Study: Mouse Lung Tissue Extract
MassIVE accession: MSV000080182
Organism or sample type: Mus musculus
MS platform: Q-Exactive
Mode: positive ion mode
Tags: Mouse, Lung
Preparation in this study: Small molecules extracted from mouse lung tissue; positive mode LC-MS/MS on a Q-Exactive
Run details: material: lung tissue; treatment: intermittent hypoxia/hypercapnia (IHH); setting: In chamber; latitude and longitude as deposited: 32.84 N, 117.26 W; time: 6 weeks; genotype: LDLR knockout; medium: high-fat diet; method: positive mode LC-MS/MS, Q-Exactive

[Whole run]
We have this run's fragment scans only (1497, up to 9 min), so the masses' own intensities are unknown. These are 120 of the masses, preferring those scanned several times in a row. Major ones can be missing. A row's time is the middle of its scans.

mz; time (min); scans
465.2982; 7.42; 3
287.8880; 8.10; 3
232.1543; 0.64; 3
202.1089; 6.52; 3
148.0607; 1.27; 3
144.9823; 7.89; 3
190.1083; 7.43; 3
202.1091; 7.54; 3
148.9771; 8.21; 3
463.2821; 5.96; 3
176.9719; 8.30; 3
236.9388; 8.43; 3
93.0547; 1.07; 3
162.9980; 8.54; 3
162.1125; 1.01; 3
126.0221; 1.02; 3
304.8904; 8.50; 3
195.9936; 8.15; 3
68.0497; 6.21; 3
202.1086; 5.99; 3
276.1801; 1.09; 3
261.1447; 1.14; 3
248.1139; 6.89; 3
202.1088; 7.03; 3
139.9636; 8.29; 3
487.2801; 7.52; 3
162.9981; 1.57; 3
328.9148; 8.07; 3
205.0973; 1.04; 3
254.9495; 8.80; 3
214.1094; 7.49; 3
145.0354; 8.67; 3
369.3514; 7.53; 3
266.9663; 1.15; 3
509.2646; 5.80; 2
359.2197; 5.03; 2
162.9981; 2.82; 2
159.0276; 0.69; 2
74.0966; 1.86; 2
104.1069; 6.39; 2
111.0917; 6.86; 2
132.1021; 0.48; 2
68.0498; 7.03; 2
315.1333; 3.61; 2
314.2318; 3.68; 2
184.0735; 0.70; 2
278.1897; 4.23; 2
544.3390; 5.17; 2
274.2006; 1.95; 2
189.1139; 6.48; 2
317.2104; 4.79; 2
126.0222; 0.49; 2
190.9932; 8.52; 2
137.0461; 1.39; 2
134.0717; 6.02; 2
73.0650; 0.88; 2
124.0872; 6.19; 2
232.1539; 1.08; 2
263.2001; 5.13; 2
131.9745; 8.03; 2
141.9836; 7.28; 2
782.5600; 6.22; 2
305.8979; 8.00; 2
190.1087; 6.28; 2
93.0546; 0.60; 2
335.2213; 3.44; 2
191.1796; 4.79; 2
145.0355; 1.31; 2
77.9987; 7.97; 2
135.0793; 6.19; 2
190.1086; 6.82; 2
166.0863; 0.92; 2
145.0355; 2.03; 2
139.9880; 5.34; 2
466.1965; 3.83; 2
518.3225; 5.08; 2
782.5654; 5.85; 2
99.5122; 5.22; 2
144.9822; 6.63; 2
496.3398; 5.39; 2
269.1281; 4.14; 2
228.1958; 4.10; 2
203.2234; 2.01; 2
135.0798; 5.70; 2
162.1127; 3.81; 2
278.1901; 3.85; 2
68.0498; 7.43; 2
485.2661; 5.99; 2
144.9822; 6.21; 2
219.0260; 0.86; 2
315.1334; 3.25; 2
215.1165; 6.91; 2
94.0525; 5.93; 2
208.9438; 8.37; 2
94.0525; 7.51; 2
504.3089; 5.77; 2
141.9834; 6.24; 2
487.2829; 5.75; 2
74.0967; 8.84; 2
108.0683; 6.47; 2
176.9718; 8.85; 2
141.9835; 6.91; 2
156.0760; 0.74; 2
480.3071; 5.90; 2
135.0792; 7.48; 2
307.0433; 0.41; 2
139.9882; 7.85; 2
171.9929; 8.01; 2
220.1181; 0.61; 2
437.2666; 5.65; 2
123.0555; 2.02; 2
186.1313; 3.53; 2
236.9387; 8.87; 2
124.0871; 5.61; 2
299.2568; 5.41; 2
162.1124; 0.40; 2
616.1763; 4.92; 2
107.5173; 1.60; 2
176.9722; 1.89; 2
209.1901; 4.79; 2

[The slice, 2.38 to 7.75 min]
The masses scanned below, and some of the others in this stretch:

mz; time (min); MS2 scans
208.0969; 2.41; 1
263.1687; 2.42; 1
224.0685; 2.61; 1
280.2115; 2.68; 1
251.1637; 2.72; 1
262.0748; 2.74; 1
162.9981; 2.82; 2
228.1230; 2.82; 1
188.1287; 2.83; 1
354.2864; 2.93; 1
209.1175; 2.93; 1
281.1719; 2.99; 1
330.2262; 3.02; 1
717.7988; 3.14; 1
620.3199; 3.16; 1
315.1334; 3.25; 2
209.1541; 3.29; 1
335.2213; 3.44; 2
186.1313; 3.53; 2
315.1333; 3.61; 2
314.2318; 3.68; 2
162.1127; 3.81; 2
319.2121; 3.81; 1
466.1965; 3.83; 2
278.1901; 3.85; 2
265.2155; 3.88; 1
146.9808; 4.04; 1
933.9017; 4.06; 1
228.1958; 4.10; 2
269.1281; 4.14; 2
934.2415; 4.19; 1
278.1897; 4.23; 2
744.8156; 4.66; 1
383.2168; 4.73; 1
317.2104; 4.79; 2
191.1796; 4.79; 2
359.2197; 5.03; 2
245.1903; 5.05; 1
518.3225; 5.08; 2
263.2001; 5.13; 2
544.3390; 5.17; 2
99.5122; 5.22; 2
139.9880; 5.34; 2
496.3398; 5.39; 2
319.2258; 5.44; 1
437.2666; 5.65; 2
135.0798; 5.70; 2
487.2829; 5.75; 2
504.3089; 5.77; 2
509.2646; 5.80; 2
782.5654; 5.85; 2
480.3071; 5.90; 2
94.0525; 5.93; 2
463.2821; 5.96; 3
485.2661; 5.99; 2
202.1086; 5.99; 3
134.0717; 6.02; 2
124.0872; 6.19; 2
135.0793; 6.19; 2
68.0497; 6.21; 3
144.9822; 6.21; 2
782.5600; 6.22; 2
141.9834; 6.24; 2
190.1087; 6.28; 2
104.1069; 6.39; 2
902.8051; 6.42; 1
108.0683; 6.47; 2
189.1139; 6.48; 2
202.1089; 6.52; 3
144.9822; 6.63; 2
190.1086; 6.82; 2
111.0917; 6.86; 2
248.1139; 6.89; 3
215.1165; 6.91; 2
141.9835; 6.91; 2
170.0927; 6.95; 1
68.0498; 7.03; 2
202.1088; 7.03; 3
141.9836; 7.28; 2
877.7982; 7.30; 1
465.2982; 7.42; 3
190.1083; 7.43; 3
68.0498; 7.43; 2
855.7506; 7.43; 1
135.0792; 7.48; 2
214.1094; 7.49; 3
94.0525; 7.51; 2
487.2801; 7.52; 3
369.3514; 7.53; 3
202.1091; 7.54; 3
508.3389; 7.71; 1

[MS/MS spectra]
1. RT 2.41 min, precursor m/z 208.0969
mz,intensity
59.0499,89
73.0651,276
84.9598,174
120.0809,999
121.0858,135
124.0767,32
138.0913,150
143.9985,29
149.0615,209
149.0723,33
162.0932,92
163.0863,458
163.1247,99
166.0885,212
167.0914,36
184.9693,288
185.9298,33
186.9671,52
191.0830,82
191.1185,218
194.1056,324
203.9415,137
C11H14NO3+; most likely C11H13NO3 as [M+H]+. No structure assigned. Much of the strong signal is not assigned to this ion.

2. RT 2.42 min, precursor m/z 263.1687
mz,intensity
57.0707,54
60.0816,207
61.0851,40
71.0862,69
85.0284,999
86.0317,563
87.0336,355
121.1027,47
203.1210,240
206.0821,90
Ion formula probably C12H24NO5+. What was isolated is the M+1 isotope of that ion. Confidence 0.56.

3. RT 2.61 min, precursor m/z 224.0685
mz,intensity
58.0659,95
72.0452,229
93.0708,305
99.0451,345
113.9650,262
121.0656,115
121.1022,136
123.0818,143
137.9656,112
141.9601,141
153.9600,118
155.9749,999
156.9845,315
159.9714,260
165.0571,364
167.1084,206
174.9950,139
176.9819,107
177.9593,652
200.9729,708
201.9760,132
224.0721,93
By mass alone: 121.0656 C8H9O+, 99.0451 C5H7O2+, 93.0708 C7H9+, 72.0452 C3H6NO+, 58.0659 C3H8N+. No confident formula. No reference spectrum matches.

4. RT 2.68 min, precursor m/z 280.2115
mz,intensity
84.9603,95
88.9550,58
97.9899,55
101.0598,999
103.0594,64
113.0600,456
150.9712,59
C13H30NO5+; most likely C13H26O5 as [M+NH4]+. No structure assigned. Confidence 0.95.
Annotated peaks: m/z 113.0600 C6H9O2+; m/z 101.0598 C5H9O2+

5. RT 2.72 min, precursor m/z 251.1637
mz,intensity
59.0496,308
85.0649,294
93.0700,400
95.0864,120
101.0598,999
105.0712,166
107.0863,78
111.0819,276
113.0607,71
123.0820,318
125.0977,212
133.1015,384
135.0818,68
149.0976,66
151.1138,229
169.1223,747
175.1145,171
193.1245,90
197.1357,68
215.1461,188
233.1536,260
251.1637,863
Composition C15H23O3+; not identified further. Confidence 1.00.
Annotated peaks: m/z 251.1637 C15H23O3+ (precursor); m/z 233.1536 C15H21O2+ (loss of H2O); m/z 169.1223 C10H17O2+ (loss of C5H6O); m/z 133.1015 C10H13+; m/z 113.0607 C6H9O2+; m/z 107.0863 C8H11+; m/z 101.0598 C5H9O2+; m/z 95.0864 C7H11+; m/z 93.0700 C7H9+; m/z 85.0649 C5H9O+; m/z 59.0496 C3H7O+

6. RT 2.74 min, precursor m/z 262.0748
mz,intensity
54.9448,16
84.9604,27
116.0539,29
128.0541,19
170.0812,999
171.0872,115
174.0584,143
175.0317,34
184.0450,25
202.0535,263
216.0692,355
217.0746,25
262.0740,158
Ion formula probably C10H16NO5S+. Confidence 0.75.
Annotated peaks: m/z 262.0740 C10H16NO5S+ (precursor); m/z 216.0692 C9H14NO3S+ (loss of CH2O2); m/z 202.0535 C8H12NO3S+ (loss of C2H4O2); m/z 174.0584 C7H12NO2S+ (loss of C3H4O3); m/z 170.0812 C8H12NO3+ (loss of C2H4O2S)

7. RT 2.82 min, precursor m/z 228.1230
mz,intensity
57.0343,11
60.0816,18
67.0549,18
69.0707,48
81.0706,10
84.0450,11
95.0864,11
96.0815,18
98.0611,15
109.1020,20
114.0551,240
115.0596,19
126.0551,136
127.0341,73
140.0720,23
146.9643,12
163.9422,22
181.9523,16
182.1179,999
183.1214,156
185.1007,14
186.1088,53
C11H18NO4+; most likely C11H17NO4 as [M+H]+. No structure assigned. Confidence 0.98.
Possible structures for C11H17NO4 [M+H]+ (probability): 2-(2,6-dioxopiperidin-1-yl)-4-methylpentanoic acid, CC(C)CC(C(=O)O)N1C(=O)CCCC1=O: 0.15; 2-(2,6-dioxopiperidin-1-yl)-3-methylpentanoic acid, CCC(C)C(C(=O)O)N1C(=O)CCCC1=O: 0.14; 2-(2,6-dioxopiperidin-1-yl)hexanoic acid, CCCCC(C(=O)O)N1C(=O)CCCC1=O: 0.08; not listed: 0.63
Annotated peaks: m/z 182.1179 C10H16NO2+ (loss of CH2O2); m/z 126.0551 C6H8NO2+; m/z 114.0551 C5H8NO2+; m/z 69.0707 C5H9+

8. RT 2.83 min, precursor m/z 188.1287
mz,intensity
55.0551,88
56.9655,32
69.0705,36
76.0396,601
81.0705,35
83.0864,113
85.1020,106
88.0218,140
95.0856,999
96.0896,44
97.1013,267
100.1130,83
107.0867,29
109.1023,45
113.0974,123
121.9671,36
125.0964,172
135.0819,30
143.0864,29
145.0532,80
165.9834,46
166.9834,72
C9H18NO3+; most likely C9H17NO3 as [M+H]+. No structure assigned. Confidence 0.95. Likely class: Carboxylic acids and derivatives.
Possible structures for C9H17NO3 [M+H]+ (probability): N-Heptanoylglycine, CCCCCCC(=O)NCC(=O)O: 0.45; 4-methylhexanoylglycine, CCC(C)CCC(=O)NCC(=O)O: 0.14; CC(C)CCCC(=O)NCC(=O)O (in silico): 0.04; not listed: 0.37
Annotated peaks: m/z 125.0964 C8H13O+ (loss of CH5NO2); m/z 109.1023 C8H13+ (loss of CH5NO3); m/z 100.1130 C6H14N+ (loss of C3H4O3); m/z 97.1013 C7H13+ (loss of C2H5NO3); m/z 95.0856 C7H11+ (loss of C2H7NO3); m/z 85.1020 C6H13+; m/z 83.0864 C6H11+; m/z 76.0396 C2H6NO2+; m/z 55.0551 C4H7+

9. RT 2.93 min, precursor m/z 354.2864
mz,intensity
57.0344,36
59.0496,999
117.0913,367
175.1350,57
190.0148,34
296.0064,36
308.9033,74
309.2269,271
C17H40NO6+; most likely C17H36O6 as [M+NH4]+. No structure assigned. Confidence 0.97.
Possible structures for C17H36O6 [M+NH4]+ (probability): CCOCC(C)OCC(C)OCC(C)OCC(C)OCC(C)O: 0.46; CCOC(C)COC(C)COC(C)COC(C)COC(C)CO: 0.29; not listed: 0.25
Annotated peaks: m/z 309.2269 C15H33O6+ (loss of C2H7N); m/z 117.0913 C6H13O2+; m/z 59.0496 C3H7O+

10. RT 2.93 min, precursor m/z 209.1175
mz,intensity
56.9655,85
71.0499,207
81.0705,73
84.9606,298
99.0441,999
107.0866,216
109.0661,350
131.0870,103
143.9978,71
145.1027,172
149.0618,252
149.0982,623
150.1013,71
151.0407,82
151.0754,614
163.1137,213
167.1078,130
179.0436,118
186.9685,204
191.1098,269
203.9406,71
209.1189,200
Ion formula probably C12H17O3+. This ion alone may not settle the call.

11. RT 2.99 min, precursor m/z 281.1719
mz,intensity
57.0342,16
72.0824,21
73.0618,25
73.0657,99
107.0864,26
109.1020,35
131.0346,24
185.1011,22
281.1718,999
By mass alone: 109.1020 C8H13+, 73.0657 C4H9O+, 57.0342 C3H5O+. No confident formula. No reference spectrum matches.

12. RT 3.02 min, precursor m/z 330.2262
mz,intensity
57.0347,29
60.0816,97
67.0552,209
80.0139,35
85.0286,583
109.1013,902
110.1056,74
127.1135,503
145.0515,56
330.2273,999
CAR 10:1;O, C17H31NO5, [M+H]+; acylcarnitine by its class-specific fragments.
Annotated peaks: m/z 330.2273 C17H32NO5+ (precursor); m/z 109.1013 C8H13+; m/z 85.0286 C4H5O2+; m/z 67.0552 C5H7+; m/z 60.0816 C3H10N+

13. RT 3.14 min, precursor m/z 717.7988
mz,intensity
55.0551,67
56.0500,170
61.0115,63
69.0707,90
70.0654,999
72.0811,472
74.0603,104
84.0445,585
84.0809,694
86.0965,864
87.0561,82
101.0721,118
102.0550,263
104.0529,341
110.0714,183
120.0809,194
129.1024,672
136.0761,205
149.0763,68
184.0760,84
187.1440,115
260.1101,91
By mass alone: 120.0809 C8H10N+, 102.0550 C4H8NO2+, 101.0721 C4H9N2O+, 87.0561 C3H7N2O+, 86.0965 C5H12N+, 84.0809 C5H10N+, 84.0445 C4H6NO+, 74.0603 C3H8NO+, 72.0811 C4H10N+, 70.0654 C4H8N+, 69.0707 C5H9+, 56.0500 C3H6N+, 55.0551 C4H7+. Often a marker: 120.0809 (phenylalanine immonium), 84.0809 (lysine or pipecolate immonium), 84.0445 (glutamate or glutamine fragment); isomers are possible. No confident formula. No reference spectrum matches.

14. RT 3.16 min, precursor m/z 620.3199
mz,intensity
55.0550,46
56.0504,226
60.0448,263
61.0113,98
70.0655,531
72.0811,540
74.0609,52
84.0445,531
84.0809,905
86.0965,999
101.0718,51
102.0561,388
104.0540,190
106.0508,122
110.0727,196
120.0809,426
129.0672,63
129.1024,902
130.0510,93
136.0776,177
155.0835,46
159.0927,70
By mass alone: 120.0809 C8H10N+, 106.0508 C3H8NO3+, 102.0561 C4H8NO2+, 101.0718 C4H9N2O+, 86.0965 C5H12N+, 84.0809 C5H10N+, 84.0445 C4H6NO+, 74.0609 C3H8NO+, 72.0811 C4H10N+, 70.0655 C4H8N+, 60.0448 C2H6NO+, 56.0504 C3H6N+. Often a marker: 120.0809 (phenylalanine immonium), 86.0965 (leucine or isoleucine immonium), 84.0809 (lysine or pipecolate immonium); isomers are possible. No confident formula. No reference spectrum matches.

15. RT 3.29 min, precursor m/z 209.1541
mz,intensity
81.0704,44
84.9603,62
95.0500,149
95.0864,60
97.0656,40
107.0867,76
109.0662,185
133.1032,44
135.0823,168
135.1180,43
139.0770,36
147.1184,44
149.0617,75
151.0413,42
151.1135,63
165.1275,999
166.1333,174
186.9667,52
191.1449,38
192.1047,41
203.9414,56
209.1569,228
Ion formula probably C13H21O2+. The call may need more than this one scan. Confidence 0.76.
Annotated peaks: m/z 165.1275 C11H17O+ (loss of C2H4O); m/z 135.1180 C10H15+ (loss of C3H6O2); m/z 107.0867 C8H11+; m/z 97.0656 C6H9O+; m/z 95.0864 C7H11+; m/z 95.0500 C6H7O+; m/z 81.0704 C6H9+

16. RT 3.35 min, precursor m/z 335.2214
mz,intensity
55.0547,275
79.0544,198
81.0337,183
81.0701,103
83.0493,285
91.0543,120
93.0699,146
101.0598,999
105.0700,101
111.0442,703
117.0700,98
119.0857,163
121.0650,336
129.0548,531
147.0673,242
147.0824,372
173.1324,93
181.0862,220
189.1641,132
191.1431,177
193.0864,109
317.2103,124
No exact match. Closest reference: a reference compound, CCC=CCC(O)C=CC1C(O)CC2OC(=CCCCC(=O)O)CC21 ([M+H]+ 351.2166), shifted by -15.9949 (-O). That gives C20H30O4 ([M+H]+). The scaffold is a hypothesis.
Annotated peaks: m/z 317.2103 C20H29O3+ (loss of H2O); m/z 181.0862 C10H13O3+; m/z 129.0548 C6H9O3+; m/z 121.0650 C8H9O+; m/z 119.0857 C9H11+; m/z 117.0700 C9H9+; m/z 111.0442 C6H7O2+; m/z 105.0700 C8H9+; m/z 101.0598 C5H9O2+; m/z 93.0699 C7H9+; m/z 91.0543 C7H7+; m/z 83.0493 C5H7O+; m/z 81.0701 C6H9+; m/z 79.0544 C6H7+; m/z 55.0547 C4H7+

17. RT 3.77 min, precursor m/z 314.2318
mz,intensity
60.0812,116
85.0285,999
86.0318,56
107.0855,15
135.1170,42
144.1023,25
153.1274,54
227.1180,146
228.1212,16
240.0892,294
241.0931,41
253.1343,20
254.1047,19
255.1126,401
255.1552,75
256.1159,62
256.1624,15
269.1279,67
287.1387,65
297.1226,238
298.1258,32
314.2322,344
Composition C17H32NO4+; not identified further. Confidence 0.99. Likely class: Fatty Acyls.
Annotated peaks: m/z 314.2322 C17H32NO4+ (precursor); m/z 153.1274 C10H17O+; m/z 135.1170 C10H15+; m/z 85.0285 C4H5O2+; m/z 60.0812 C3H10N+

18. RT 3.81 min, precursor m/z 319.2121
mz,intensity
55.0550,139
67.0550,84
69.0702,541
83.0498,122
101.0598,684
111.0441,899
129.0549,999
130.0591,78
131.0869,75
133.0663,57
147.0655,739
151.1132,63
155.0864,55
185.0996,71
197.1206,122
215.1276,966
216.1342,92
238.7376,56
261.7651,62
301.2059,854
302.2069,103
C16H31O6+; most likely C16H30O6 as [M+H]+. No structure assigned. Confidence 0.98. Likely class: Fatty Acyls.
Possible structures for C16H30O6 [M+H]+ (probability): bis(3-hydroxy-2,2-dimethylpropyl) hexanedioate, CC(C)(CO)COC(=O)CCCCC(=O)OCC(C)(C)CO: 0.21; bis(5-hydroxypentyl) hexanedioate, O=C(CCCCC(=O)OCCCCCO)OCCCCCO: 0.05; not listed: 0.74
Annotated peaks: m/z 215.1276 C11H19O4+; m/z 155.0864 C12H11+; m/z 147.0655 C6H11O4+; m/z 129.0549 C6H9O3+; m/z 111.0441 C6H7O2+; m/z 101.0598 C5H9O2+; m/z 83.0498 C5H7O+; m/z 69.0702 C5H9+; m/z 67.0550 C5H7+; m/z 55.0550 C4H7+

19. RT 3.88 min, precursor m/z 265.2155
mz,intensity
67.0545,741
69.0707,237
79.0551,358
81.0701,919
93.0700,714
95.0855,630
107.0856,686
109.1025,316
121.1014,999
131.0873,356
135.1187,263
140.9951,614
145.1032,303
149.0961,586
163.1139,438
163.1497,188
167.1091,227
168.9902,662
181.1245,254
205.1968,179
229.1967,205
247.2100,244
Composition C17H29O2+; not identified further. Confidence 1.00.
Annotated peaks: m/z 229.1967 C17H25+ (loss of 2 H2O); m/z 149.0961 C10H13O+; m/z 121.1014 C9H13+; m/z 107.0856 C8H11+; m/z 95.0855 C7H11+; m/z 93.0700 C7H9+; m/z 81.0701 C6H9+; m/z 79.0551 C6H7+; m/z 69.0707 C5H9+; m/z 67.0545 C5H7+

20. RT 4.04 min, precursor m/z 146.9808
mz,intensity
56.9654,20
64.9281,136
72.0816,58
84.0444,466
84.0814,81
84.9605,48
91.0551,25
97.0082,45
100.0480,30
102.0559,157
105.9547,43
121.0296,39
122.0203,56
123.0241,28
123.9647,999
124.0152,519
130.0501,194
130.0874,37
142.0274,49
No confident formula. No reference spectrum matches.

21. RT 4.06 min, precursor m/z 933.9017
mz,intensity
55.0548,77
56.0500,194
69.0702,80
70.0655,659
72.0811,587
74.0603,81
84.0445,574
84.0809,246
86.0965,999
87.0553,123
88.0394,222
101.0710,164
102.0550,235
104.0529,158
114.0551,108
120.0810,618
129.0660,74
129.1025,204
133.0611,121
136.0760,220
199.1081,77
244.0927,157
By mass alone: 120.0810 C8H10N+, 114.0551 C5H8NO2+, 102.0550 C4H8NO2+, 101.0710 C4H9N2O+, 88.0394 C3H6NO2+, 87.0553 C3H7N2O+, 86.0965 C5H12N+, 84.0809 C5H10N+, 84.0445 C4H6NO+, 74.0603 C3H8NO+, 72.0811 C4H10N+, 70.0655 C4H8N+, 69.0702 C5H9+, 56.0500 C3H6N+, 55.0548 C4H7+. Often a marker: 120.0810 (phenylalanine immonium), 86.0965 (leucine or isoleucine immonium), 84.0809 (lysine or pipecolate immonium); isomers are possible. No confident formula. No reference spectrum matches.

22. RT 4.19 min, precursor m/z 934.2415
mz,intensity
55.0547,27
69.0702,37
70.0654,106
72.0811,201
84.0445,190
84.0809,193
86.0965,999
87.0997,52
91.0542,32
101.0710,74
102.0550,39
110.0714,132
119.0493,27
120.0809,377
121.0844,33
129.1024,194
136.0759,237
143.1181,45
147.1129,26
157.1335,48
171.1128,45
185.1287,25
By mass alone: 120.0809 C8H10N+, 101.0710 C4H9N2O+, 86.0965 C5H12N+, 84.0809 C5H10N+, 84.0445 C4H6NO+, 72.0811 C4H10N+, 70.0654 C4H8N+. Often a marker: 120.0809 (phenylalanine immonium), 86.0965 (leucine or isoleucine immonium), 84.0809 (lysine or pipecolate immonium); isomers are possible. No confident formula. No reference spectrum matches.

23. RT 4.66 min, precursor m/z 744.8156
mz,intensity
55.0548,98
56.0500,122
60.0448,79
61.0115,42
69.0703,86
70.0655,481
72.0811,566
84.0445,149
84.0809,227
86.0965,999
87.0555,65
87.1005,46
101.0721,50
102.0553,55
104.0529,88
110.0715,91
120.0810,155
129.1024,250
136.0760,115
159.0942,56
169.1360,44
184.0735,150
By mass alone: 120.0810 C8H10N+, 102.0553 C4H8NO2+, 87.0555 C3H7N2O+, 86.0965 C5H12N+, 84.0809 C5H10N+, 84.0445 C4H6NO+, 72.0811 C4H10N+, 70.0655 C4H8N+, 69.0703 C5H9+, 60.0448 C2H6NO+, 56.0500 C3H6N+, 55.0548 C4H7+. Often a marker: 120.0810 (phenylalanine immonium), 84.0809 (lysine or pipecolate immonium), 70.0655 (proline immonium); isomers are possible. No confident formula. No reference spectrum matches.

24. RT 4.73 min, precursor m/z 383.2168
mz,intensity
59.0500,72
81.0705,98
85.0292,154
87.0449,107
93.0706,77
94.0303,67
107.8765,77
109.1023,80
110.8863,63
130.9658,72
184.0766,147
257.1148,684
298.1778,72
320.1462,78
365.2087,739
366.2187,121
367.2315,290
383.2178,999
By mass alone: 109.1023 C8H13+, 93.0706 C7H9+, 87.0449 C4H7O2+, 85.0292 C4H5O2+, 81.0705 C6H9+, 59.0500 C3H7O+. No confident formula. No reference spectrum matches.

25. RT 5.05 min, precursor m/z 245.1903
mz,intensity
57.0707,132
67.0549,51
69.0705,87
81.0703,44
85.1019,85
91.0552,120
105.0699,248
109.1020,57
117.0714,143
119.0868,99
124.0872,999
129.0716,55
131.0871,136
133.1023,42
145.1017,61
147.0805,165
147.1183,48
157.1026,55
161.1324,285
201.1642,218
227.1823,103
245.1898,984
Composition C17H25O+; not identified further.

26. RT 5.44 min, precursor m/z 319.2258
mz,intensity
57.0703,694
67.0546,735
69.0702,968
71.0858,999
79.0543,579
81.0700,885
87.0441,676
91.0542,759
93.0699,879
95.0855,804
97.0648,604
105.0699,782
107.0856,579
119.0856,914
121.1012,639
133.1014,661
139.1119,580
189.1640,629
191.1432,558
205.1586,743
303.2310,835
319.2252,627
C18H32NaO3+; most likely C18H32O3 as [M+Na]+. No structure assigned. Confidence 0.74.
Annotated peaks: m/z 319.2252 C18H32NaO3+ (precursor); m/z 205.1586 C14H21O+; m/z 191.1432 C13H19O+; m/z 189.1640 C14H21+; m/z 139.1119 C9H15O+; m/z 133.1014 C10H13+; m/z 121.1012 C9H13+; m/z 119.0856 C9H11+; m/z 107.0856 C8H11+; m/z 105.0699 C8H9+; m/z 97.0648 C6H9O+; m/z 95.0855 C7H11+; m/z 93.0699 C7H9+; m/z 91.0542 C7H7+; m/z 87.0441 C4H7O2+; m/z 81.0700 C6H9+; m/z 79.0543 C6H7+; m/z 71.0858 C5H11+; m/z 69.0702 C5H9+; m/z 67.0546 C5H7+; m/z 57.0703 C4H9+

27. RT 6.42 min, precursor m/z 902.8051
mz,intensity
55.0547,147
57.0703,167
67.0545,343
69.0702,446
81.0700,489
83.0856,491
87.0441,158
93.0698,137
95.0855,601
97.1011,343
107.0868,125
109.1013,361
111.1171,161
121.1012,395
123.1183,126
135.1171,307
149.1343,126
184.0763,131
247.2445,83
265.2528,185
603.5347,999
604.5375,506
By mass alone: 135.1171 C10H15+, 121.1012 C9H13+, 111.1171 C8H15+, 109.1013 C8H13+, 97.1011 C7H13+, 95.0855 C7H11+, 93.0698 C7H9+, 87.0441 C4H7O2+, 83.0856 C6H11+, 81.0700 C6H9+, 69.0702 C5H9+, 67.0545 C5H7+, 57.0703 C4H9+, 55.0547 C4H7+. No confident formula. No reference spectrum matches.

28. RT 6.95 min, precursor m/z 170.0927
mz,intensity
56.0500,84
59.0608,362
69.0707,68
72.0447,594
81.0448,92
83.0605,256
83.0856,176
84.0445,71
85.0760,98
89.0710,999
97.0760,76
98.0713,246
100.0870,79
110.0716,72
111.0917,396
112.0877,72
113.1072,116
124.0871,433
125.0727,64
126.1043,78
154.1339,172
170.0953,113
C7H12N3O2+; most likely C7H11N3O2 as [M+H]+. No structure assigned. This scan alone may not settle the call. Confidence 0.75.
Possible structures (probability): 1-Methyl-L-histidine, Cn1cnc(CC(N)C(=O)O)c1 as [M+H]+: 0.06; 3-methylhistidine, C[n+]1c[nH]cc1CC(N)C(=O)O as [M+H]+: 0.05; 2-(1H-imidazol-5-ylmethylamino)propanoic acid, CC(NCc1cnc[nH]1)C(=O)O as [M+H]+: 0.04; not listed: 0.85
Annotated peaks: m/z 124.0871 C6H10N3+ (loss of CH2O2); m/z 112.0877 C5H10N3+ (loss of C2H2O2); m/z 111.0917 C6H11N2+ (loss of CHNO2); m/z 110.0716 C5H8N3+ (loss of C2H4O2); m/z 100.0870 C4H10N3+ (loss of C3H2O2); m/z 98.0713 C4H8N3+ (loss of C3H4O2); m/z 97.0760 C5H9N2+ (loss of C2H3NO2); m/z 89.0710 C3H9N2O+ (loss of C4H3NO); m/z 85.0760 C4H9N2+ (loss of C3H3NO2); m/z 84.0445 C4H6NO+ (loss of C3H6N2O); m/z 83.0856 C6H11+ (loss of CHN3O2); m/z 83.0605 C4H7N2+ (loss of C3H5NO2); m/z 81.0448 C4H5N2+ (loss of C3H7NO2); m/z 72.0447 C3H6NO+ (loss of C4H6N2O); m/z 69.0707 C5H9+; m/z 59.0608 C2H7N2+; m/z 56.0500 C3H6N+

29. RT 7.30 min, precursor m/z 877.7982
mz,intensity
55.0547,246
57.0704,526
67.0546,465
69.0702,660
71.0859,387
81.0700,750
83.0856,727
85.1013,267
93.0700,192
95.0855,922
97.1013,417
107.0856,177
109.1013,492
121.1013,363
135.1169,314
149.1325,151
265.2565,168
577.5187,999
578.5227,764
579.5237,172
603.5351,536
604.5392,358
Ion formula probably C55H106NO6+.

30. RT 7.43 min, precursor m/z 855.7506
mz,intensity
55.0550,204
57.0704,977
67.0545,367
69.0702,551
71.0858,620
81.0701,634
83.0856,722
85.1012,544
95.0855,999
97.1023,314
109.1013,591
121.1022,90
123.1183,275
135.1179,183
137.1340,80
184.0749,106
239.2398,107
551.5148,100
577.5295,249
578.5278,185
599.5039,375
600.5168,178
By mass alone: 135.1179 C10H15+, 121.1022 C9H13+, 109.1013 C8H13+, 97.1023 C7H13+, 95.0855 C7H11+, 85.1012 C6H13+, 83.0856 C6H11+, 81.0701 C6H9+, 71.0858 C5H11+, 69.0702 C5H9+, 67.0545 C5H7+, 57.0704 C4H9+, 55.0550 C4H7+. No confident formula. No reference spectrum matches.

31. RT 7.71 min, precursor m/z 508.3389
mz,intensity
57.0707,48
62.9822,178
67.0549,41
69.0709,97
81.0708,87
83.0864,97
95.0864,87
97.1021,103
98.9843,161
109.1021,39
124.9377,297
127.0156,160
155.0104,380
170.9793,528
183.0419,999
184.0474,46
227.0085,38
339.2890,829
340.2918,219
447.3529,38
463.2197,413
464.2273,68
By mass alone: 97.1021 C7H13+, 95.0864 C7H11+, 83.0864 C6H11+, 81.0708 C6H9+, 69.0709 C5H9+. Tentative formulas, best first: C25H51NO7P+, score 0.29. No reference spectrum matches.

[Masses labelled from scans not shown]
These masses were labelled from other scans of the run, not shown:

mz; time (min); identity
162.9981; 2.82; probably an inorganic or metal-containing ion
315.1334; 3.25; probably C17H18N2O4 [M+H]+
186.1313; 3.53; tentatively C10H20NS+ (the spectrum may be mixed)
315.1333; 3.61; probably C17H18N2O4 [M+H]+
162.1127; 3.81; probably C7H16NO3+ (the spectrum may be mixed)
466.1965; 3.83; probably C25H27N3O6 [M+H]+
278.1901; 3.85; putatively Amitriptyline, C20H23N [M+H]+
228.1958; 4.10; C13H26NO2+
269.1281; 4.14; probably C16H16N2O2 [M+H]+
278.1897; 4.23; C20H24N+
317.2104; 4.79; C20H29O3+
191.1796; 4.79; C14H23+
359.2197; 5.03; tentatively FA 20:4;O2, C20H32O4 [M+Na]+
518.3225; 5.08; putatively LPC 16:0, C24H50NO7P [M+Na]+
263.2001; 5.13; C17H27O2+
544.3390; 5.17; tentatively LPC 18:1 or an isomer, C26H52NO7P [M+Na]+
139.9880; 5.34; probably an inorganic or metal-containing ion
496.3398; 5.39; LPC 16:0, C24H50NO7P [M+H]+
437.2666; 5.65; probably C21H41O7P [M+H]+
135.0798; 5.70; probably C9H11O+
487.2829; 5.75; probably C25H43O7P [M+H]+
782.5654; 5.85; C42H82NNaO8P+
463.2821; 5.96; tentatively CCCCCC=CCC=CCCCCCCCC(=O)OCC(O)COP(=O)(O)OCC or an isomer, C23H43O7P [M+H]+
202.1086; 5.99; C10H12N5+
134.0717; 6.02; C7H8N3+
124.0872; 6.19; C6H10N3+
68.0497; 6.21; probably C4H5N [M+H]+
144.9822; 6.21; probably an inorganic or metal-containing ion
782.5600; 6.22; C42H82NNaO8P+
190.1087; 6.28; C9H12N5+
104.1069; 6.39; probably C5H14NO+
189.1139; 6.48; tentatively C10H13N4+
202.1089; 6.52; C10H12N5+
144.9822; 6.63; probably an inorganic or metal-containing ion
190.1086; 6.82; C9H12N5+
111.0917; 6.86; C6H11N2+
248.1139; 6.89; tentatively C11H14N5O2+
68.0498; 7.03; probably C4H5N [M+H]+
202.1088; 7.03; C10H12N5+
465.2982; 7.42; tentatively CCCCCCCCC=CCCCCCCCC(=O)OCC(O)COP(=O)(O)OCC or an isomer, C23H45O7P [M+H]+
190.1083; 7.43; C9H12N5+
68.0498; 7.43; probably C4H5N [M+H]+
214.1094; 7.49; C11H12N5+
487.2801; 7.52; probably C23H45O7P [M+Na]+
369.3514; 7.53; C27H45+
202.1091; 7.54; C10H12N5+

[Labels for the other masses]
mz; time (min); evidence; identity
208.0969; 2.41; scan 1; probably C11H13NO3 [M+H]+ (the spectrum may be mixed)
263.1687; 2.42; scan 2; perhaps an isotope peak of C12H24NO5+
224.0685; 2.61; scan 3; unlabelled
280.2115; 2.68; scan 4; probably C13H26O5 [M+NH4]+
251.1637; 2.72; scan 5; C15H23O3+
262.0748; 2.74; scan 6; tentatively C10H16NO5S+
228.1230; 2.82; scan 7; probably C11H17NO4 [M+H]+
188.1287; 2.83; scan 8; probably C9H17NO3 [M+H]+
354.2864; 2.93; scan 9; probably C17H36O6 [M+NH4]+
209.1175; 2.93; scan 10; tentatively C12H17O3+
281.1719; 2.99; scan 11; unlabelled
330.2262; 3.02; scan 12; CAR 10:1;O, C17H31NO5 [M+H]+
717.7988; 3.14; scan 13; unlabelled
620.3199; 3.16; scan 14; unlabelled
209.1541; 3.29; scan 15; tentatively C13H21O2+
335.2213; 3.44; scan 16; probably C20H30O4 [M+H]+
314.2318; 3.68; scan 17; C17H32NO4+
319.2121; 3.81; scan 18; probably C16H30O6 [M+H]+
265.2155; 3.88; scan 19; C17H29O2+
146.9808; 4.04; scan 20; unlabelled
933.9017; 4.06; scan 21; unlabelled
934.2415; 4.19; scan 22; unlabelled
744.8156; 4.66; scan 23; unlabelled
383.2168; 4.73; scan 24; unlabelled
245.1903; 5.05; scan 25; probably C17H25O+
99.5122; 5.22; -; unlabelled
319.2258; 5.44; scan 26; probably C18H32O3 [M+Na]+
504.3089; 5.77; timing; probably [M+NH4]+ of the molecule that gives 487.2829 (C25H43O7P)
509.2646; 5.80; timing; probably [M+Na]+ of the molecule that gives 487.2829 (C25H43O7P)
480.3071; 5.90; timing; probably [M+NH4]+ of the molecule that gives 463.2821 (tentatively CCCCCC=CCC=CCCCCCCCC(=O)OCC(O)COP(=O)(O)OCC or an isomer)
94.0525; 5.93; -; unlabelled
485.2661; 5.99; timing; probably [M+Na]+ of the molecule that gives 463.2821 (tentatively CCCCCC=CCC=CCCCCCCCC(=O)OCC(O)COP(=O)(O)OCC or an isomer)
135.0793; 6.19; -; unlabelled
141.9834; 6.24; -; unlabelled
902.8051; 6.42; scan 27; unlabelled
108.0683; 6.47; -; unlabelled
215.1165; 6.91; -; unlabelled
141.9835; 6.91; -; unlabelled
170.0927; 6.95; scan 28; probably C7H11N3O2 [M+H]+
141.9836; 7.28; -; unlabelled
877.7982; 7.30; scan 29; perhaps an isotope peak of C55H106NO6+
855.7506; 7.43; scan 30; unlabelled
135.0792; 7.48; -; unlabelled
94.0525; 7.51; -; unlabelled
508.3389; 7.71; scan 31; unlabelled

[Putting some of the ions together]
- At 5.75 min, 3 masses probably come from one molecule, C25H43O7P: 487.2829 [M+H]+, 509.2646 [M+Na]+ and 504.3089 [M+NH4]+.
- At 5.96 min, 3 masses probably come from one molecule, tentatively CCCCCC=CCC=CCCCCCCCC(=O)OCC(O)COP(=O)(O)OCC or an isomer (C23H43O7P): 463.2821 [M+H]+, 485.2661 [M+Na]+ and 480.3071 [M+NH4]+.